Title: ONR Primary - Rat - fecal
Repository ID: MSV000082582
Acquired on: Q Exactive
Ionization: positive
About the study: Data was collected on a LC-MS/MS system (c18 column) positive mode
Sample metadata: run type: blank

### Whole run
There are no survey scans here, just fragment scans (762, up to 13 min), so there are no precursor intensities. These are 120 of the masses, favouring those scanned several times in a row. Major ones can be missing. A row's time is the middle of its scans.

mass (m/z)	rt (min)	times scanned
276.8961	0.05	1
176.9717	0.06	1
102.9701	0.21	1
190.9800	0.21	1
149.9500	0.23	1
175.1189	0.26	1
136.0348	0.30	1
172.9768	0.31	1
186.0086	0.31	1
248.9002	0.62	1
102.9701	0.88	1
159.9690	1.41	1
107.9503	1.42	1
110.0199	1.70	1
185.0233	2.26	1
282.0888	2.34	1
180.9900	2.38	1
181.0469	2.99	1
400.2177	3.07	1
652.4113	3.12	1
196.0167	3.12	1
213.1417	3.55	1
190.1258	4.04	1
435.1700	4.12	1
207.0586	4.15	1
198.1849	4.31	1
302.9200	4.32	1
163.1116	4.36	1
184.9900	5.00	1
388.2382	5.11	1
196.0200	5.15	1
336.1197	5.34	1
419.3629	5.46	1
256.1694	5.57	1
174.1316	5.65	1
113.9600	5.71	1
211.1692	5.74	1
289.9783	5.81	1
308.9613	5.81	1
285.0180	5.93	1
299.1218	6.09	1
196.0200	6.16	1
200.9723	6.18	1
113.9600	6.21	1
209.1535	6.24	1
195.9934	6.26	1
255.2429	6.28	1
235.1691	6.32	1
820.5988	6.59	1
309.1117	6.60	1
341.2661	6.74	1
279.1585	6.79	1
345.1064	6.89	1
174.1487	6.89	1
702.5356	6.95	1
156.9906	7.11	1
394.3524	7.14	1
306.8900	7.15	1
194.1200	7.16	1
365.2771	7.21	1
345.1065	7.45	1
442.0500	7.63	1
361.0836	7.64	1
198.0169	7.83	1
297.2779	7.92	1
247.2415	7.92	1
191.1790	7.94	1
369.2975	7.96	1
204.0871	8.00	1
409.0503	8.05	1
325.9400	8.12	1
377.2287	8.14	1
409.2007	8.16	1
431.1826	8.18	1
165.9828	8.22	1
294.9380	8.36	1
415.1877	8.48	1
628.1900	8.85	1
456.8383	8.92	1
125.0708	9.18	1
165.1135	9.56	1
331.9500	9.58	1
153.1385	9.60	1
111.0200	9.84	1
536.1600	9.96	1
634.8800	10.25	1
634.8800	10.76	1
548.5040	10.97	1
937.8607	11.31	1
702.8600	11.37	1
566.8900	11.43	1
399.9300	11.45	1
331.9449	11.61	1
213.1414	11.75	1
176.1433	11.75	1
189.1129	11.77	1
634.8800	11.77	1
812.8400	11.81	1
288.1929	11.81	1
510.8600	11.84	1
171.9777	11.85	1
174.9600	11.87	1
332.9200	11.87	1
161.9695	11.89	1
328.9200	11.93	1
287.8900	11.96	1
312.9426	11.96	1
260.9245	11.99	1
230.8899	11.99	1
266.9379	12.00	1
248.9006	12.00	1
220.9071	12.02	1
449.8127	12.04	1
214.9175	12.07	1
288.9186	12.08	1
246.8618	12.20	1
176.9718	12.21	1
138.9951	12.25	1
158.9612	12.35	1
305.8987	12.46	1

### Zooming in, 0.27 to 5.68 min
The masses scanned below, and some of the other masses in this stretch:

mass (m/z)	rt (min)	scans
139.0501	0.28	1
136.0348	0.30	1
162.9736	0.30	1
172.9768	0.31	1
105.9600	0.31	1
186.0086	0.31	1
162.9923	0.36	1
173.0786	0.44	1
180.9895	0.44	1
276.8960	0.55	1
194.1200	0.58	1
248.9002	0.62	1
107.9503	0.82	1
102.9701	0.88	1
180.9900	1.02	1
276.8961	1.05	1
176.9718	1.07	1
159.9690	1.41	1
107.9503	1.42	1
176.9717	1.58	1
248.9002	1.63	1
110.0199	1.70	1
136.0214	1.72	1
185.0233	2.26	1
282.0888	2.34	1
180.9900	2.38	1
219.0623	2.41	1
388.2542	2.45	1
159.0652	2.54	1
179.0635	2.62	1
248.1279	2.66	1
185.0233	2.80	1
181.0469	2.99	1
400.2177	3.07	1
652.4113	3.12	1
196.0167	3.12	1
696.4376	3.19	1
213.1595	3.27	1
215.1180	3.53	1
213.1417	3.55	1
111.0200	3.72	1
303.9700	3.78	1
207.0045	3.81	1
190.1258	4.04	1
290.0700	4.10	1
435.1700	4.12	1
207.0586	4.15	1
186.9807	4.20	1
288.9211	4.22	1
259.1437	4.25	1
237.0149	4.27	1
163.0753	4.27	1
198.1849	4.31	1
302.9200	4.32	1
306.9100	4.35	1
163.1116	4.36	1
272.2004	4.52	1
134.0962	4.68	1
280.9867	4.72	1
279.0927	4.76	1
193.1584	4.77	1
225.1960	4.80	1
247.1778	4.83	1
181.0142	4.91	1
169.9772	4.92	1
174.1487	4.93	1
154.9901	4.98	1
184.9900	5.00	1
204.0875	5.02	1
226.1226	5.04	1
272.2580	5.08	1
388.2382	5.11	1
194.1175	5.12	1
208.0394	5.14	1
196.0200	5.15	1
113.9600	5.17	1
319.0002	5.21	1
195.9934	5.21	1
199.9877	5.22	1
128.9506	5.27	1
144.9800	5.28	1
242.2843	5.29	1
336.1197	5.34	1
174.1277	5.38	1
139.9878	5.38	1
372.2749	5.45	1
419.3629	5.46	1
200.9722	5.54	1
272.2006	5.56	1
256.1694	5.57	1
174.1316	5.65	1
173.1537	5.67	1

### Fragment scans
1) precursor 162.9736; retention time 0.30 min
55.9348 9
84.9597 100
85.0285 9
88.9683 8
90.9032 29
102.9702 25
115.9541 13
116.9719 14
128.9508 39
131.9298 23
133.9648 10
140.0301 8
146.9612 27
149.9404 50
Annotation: Likely inorganic or metal-containing ion. Confidence 0.65.

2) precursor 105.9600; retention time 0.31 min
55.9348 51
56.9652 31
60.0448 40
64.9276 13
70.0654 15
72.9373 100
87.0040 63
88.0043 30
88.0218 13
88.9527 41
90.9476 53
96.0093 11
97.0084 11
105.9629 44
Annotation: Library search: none. No formula scored well.

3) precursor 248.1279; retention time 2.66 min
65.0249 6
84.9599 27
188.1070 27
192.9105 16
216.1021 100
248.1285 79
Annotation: Composition C14H18NO3+; not identified further. Confidence 0.97.
Annotated peaks: 188.1070 C12H14NO+ (C2H4O2 lost) | 216.1021 C13H14NO2+ (CH4O lost) | 248.1285 precursor
Possible structures for C14H17NO3 [M+H]+ (probability): Securitinine, COC1CCN2C3C=CC4=CC(=O)OC4(C3)C2C1 0.42 | methyl 3-tert-butyl-5-cyano-2-hydroxy-6-methylbenzoate, COC(=O)c1c(C)c(C#N)cc(C(C)(C)C)c1O 0.05 | COC(=O)C=C1NC(C)(C)CC12C=CC(=O)C=C2 0.04 | not listed 0.49

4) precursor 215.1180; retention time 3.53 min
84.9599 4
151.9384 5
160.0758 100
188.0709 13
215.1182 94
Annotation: Likely formula C13H14N2O ([M+H]+, ion C13H15N2O+). Confidence 0.78.
Annotated peaks: 160.0758 C10H10NO+ (C3H5N lost) | 215.1182 precursor

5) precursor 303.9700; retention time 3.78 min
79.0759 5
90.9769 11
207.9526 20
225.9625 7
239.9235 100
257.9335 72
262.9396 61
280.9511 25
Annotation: Likely inorganic or metal-containing ion. Confidence 0.65.

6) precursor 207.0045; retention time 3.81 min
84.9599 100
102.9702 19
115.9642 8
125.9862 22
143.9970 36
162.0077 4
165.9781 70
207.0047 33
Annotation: Likely inorganic or metal-containing ion. Confidence 0.80.

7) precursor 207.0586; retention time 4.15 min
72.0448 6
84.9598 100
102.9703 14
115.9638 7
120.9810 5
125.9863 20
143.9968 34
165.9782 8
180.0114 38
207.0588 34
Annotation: Reads as calcium adduct ion (CaC6H16N2OCl+). Confidence 0.67.

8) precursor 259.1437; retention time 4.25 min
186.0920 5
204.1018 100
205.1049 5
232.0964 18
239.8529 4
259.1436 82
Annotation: Likely formula C15H18N2O2 ([M+H]+, ion C15H19N2O2+). Confidence 0.93.
Annotated peaks: 186.0920 C12H12NO+ (C3H7NO lost) | 204.1018 C12H14NO2+ (C3H5N lost) | 259.1436 precursor

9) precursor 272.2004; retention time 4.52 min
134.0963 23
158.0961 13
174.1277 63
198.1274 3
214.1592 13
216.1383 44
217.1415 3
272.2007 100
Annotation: Likely formula C18H25NO ([M+H]+, ion C18H26NO+). Confidence 0.92.
Annotated peaks: 134.0963 C9H12N+ | 158.0961 C11H12N+ | 174.1277 C12H16N+ (C6H10O lost) | 198.1274 C14H16N+ (C4H10O lost) | 214.1592 C15H20N+ (C3H6O lost) | 216.1383 C14H18NO+ (C4H8 lost) | 272.2007 precursor

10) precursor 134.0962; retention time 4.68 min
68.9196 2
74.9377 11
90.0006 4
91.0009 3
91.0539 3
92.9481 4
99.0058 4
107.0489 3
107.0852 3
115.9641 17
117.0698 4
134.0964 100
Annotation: Composition C9H12N+; not identified further.

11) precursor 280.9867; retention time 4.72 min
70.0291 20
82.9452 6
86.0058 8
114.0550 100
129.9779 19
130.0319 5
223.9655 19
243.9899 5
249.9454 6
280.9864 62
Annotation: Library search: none. No formula scored well.

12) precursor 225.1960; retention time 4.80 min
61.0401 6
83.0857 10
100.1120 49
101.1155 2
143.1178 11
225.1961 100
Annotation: Dicyclohexylurea, O=C(NC1CCCCC1)NC1CCCCC1; C13H24N2O, [M+H]+. No standard was run. Confidence 0.98.
Annotated peaks: 83.0857 C6H11+ | 100.1120 C6H14N+ | 143.1178 C7H15N2O+ (C6H10 lost) | 225.1961 precursor
Possible structures for C13H24N2O [M+H]+ (probability): Dicyclohexylurea, O=C(NC1CCCCC1)NC1CCCCC1 0.98 | not listed 0.02

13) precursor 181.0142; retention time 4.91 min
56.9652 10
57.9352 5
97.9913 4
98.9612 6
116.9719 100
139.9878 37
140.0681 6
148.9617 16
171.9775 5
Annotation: Likely inorganic or metal-containing ion. Confidence 0.80.

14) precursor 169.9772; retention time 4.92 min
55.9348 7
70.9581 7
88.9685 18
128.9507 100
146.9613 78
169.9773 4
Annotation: Likely inorganic or metal-containing ion. Confidence 0.80.

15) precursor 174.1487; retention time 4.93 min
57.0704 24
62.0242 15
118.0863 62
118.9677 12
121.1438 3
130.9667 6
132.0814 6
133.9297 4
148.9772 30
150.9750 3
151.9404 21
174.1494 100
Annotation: Likely formula C9H19NO2 ([M+H]+, ion C9H20NO2+). Confidence 0.96.
Annotated peaks: 57.0704 C4H9+ | 62.0242 CH4NO2+ | 118.0863 C5H12NO2+ (C4H8 lost) | 174.1494 precursor

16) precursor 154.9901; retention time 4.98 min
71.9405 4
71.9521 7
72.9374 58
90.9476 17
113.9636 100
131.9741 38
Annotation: Likely inorganic or metal-containing ion. Confidence 0.80.

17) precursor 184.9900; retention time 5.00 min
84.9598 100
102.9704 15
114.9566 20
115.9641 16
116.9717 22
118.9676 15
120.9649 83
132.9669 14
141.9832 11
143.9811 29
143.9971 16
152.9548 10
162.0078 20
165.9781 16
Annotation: Likely inorganic or metal-containing ion. Confidence 0.80.

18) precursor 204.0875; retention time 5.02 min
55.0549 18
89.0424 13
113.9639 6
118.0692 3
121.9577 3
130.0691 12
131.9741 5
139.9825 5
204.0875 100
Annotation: Ion formula probably C9H18NS2+. This spectrum alone may not be enough to confirm it. Confidence 0.79.
Annotated peaks: 55.0549 C4H7+ | 89.0424 C4H9S+ | 118.0692 C5H12NS+ (C4H6S lost) | 130.0691 C6H12NS+ (C3H6S lost) | 204.0875 precursor

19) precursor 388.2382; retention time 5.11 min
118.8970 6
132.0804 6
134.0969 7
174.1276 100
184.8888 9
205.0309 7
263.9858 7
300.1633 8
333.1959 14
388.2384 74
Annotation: Composition C25H30N3O+; not identified further. Confidence 0.90.
Annotated peaks: 132.0804 C9H10N+ | 134.0969 C9H12N+ | 174.1276 C12H16N+ | 333.1959 C22H25N2O+ (C3H5N lost) | 388.2384 precursor

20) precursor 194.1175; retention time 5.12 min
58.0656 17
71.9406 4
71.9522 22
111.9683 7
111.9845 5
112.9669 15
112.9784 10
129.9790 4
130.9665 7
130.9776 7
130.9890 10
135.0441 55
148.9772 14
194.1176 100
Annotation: Likely formula C11H16NO2 ([M]+, ion C11H16NO2+).

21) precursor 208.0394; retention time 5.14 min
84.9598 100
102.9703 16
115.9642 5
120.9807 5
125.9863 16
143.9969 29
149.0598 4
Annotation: Reads as calcium adduct ion (CaC7H10N3O2+). Confidence 0.80.

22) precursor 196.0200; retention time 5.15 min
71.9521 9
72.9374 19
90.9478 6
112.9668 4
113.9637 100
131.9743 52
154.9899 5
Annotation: Likely inorganic or metal-containing ion. Confidence 0.80.

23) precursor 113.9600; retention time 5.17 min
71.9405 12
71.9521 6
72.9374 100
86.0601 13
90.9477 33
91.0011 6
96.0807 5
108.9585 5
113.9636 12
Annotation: Likely inorganic or metal-containing ion. This scan alone may not settle the call. Confidence 0.78.

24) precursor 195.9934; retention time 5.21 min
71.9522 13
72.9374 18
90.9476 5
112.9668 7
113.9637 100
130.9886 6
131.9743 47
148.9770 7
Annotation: Likely inorganic or metal-containing ion. Confidence 0.80.

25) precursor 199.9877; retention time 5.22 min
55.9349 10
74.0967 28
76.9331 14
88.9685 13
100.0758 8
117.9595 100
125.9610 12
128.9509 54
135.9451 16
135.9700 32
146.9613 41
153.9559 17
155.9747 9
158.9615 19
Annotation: Likely inorganic or metal-containing ion. Confidence 0.80.

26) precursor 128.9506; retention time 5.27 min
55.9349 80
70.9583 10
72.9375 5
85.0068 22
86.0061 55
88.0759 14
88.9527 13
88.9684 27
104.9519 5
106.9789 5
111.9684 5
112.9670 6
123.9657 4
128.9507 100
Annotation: Likely inorganic or metal-containing ion. Confidence 0.80.

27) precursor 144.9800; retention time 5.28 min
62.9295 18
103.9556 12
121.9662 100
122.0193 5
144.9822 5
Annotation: Likely inorganic or metal-containing ion. Confidence 0.80.

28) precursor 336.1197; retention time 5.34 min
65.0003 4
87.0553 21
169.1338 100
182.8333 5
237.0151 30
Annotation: Ion formula probably C16H22N3OS2+. Confidence 0.68.
Annotated peaks: 87.0553 C3H7N2O+ | 169.1338 C9H17N2O+ | 237.0151 C10H9N2OS2+ (C6H13N lost)
Possible structures for C16H21N3OS2 [M+H]+ (probability): CCCC(=O)N1CCN(Cc2nc(-c3cccs3)cs2)CC1 0.27 | CC1CCCCN1CCNC(=O)c1cnc(-c2ccsc2)s1 0.04 | not listed 0.69

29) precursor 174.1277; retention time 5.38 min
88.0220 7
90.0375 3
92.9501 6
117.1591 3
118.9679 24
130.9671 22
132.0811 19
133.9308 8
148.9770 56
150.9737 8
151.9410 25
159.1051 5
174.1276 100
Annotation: Likely inorganic or metal-containing ion. Confidence 0.80.

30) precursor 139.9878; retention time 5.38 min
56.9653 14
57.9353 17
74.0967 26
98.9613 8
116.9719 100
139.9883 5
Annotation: Likely inorganic or metal-containing ion. This scan alone may not settle the call. Confidence 0.78.

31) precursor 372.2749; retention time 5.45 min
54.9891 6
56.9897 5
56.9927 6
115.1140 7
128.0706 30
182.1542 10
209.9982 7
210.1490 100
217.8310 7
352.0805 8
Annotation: Likely formula C20H37NO5 ([M+H]+, ion C20H38NO5+). Confidence 0.93.
Annotated peaks: 128.0706 C6H10NO2+ | 182.1542 C11H20NO+ | 210.1490 C12H20NO2+
Possible structures for C20H37NO5 [M+H]+ (probability): CCCCOCCOCCOC(=O)CCCCC(=O)NC1CCCCC1 (in silico) 0.19 | not listed 0.81

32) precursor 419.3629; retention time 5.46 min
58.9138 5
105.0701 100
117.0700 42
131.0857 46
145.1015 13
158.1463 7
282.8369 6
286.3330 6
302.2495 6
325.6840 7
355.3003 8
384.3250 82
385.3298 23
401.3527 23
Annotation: Composition C26H47N2O2+; not identified further. Confidence 0.99.
Annotated peaks: 105.0701 C8H9+ | 117.0700 C9H9+ | 131.0857 C10H11+ | 145.1015 C11H13+ | 355.3003 C25H39O+ | 384.3250 C26H42NO+ (H2O + NH3 lost) | 401.3527 C26H45N2O+ (H2O lost)

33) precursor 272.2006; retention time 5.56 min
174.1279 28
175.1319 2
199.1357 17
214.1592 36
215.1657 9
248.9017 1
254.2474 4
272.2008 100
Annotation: Ion formula probably C18H26NO+. Confidence 0.84.
Annotated peaks: 174.1279 C12H16N+ (C6H10O lost) | 199.1357 C14H17N+• | 214.1592 C15H20N+ (C3H6O lost) | 272.2008 precursor

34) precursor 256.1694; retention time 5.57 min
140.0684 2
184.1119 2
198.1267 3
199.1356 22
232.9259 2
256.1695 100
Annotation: Composition C17H22NO+; not identified further. Confidence 0.99.
Annotated peaks: 184.1119 C13H14N+ (C4H8O lost) | 199.1356 C14H17N+• | 256.1695 precursor

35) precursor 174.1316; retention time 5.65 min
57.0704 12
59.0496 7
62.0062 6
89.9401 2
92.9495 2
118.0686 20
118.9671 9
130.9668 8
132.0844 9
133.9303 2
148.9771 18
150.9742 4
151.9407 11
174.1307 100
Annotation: Ion formula probably C9H20NS+. This spectrum alone may not be enough to confirm it.

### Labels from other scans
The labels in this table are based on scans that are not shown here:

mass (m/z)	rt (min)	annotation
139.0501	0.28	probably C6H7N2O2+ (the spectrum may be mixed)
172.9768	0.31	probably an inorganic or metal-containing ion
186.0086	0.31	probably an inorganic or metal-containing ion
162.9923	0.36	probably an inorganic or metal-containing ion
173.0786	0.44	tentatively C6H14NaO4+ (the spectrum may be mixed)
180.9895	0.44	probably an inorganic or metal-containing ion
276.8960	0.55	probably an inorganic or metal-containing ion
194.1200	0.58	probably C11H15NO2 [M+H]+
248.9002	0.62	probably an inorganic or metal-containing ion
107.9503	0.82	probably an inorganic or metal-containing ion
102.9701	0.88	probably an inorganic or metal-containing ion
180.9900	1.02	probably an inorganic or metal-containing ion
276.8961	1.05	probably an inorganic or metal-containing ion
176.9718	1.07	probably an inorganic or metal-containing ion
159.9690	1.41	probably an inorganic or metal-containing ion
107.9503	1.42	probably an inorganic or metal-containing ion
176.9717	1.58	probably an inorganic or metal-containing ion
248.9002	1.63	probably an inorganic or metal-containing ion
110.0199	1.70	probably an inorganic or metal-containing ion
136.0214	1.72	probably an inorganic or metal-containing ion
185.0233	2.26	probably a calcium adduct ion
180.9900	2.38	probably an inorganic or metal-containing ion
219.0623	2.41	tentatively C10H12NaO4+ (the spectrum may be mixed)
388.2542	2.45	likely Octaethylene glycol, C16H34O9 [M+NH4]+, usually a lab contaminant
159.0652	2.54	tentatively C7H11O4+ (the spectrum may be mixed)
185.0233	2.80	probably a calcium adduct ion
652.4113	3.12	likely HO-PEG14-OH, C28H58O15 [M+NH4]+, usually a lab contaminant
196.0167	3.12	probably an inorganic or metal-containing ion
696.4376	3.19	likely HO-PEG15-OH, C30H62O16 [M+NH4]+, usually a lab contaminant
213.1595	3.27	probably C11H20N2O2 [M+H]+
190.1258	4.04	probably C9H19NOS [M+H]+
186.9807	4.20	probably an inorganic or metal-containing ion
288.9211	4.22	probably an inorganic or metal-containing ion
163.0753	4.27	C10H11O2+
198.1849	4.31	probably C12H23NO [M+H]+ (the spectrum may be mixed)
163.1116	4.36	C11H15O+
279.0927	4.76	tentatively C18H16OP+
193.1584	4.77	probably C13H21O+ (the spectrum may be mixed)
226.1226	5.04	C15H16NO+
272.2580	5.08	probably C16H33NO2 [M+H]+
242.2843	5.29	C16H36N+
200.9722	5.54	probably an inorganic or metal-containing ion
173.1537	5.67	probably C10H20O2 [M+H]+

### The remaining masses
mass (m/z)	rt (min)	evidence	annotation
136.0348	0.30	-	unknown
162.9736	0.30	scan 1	probably an inorganic or metal-containing ion
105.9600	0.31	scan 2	unknown
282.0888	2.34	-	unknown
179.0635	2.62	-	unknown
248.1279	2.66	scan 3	C14H18NO3+
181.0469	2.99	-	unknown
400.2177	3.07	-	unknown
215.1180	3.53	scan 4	probably C13H14N2O [M+H]+
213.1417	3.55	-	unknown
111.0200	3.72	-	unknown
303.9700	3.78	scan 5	probably an inorganic or metal-containing ion
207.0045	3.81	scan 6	probably an inorganic or metal-containing ion
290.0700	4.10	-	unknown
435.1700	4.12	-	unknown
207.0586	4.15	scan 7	probably a calcium adduct ion
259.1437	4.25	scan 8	probably C15H18N2O2 [M+H]+
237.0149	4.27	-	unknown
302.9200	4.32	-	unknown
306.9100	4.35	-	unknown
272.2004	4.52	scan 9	probably C18H25NO [M+H]+
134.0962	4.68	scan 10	probably C9H12N+
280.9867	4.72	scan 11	unknown
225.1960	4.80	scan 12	Dicyclohexylurea, C13H24N2O [M+H]+, usually a lab contaminant
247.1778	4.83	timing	probably [M+Na]+ of the molecule that gives 225.1960 (Dicyclohexylurea), usually a lab contaminant
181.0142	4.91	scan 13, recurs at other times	probably an inorganic or metal-containing ion (perhaps background, or a peak's tail)
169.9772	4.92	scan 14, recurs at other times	probably an inorganic or metal-containing ion (perhaps background, or a peak's tail)
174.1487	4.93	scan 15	probably C9H19NO2 [M+H]+
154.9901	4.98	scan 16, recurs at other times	probably an inorganic or metal-containing ion (perhaps background, or a peak's tail)
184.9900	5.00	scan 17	probably an inorganic or metal-containing ion
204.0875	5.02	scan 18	tentatively C9H18NS2+
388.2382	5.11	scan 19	C25H30N3O+
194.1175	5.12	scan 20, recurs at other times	probably C11H16NO2 [M]+ (perhaps background, or a peak's tail)
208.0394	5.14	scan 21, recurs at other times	probably a calcium adduct ion (perhaps background, or a peak's tail)
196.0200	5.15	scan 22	probably an inorganic or metal-containing ion
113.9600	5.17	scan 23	probably an inorganic or metal-containing ion
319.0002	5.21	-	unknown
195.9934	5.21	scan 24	probably an inorganic or metal-containing ion
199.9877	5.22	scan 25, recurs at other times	probably an inorganic or metal-containing ion (perhaps background, or a peak's tail)
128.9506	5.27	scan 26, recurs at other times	probably an inorganic or metal-containing ion (perhaps background, or a peak's tail)
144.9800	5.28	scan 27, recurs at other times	probably an inorganic or metal-containing ion (perhaps background, or a peak's tail)
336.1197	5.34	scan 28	tentatively C16H22N3OS2+
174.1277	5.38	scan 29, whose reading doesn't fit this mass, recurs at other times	unknown (perhaps background, or a peak's tail)
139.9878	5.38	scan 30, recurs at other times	probably an inorganic or metal-containing ion (perhaps background, or a peak's tail)
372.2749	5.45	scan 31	probably C20H37NO5 [M+H]+
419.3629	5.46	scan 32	C26H47N2O2+
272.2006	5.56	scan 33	tentatively C18H26NO+
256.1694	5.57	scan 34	C17H22NO+
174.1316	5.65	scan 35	tentatively C9H20NS+

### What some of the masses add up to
- At 4.80 min, 2 masses probably come from one molecule, Dicyclohexylurea (C13H24N2O), usually a lab contaminant: 225.1960 [M+H]+ and 247.1778 [M+Na]+.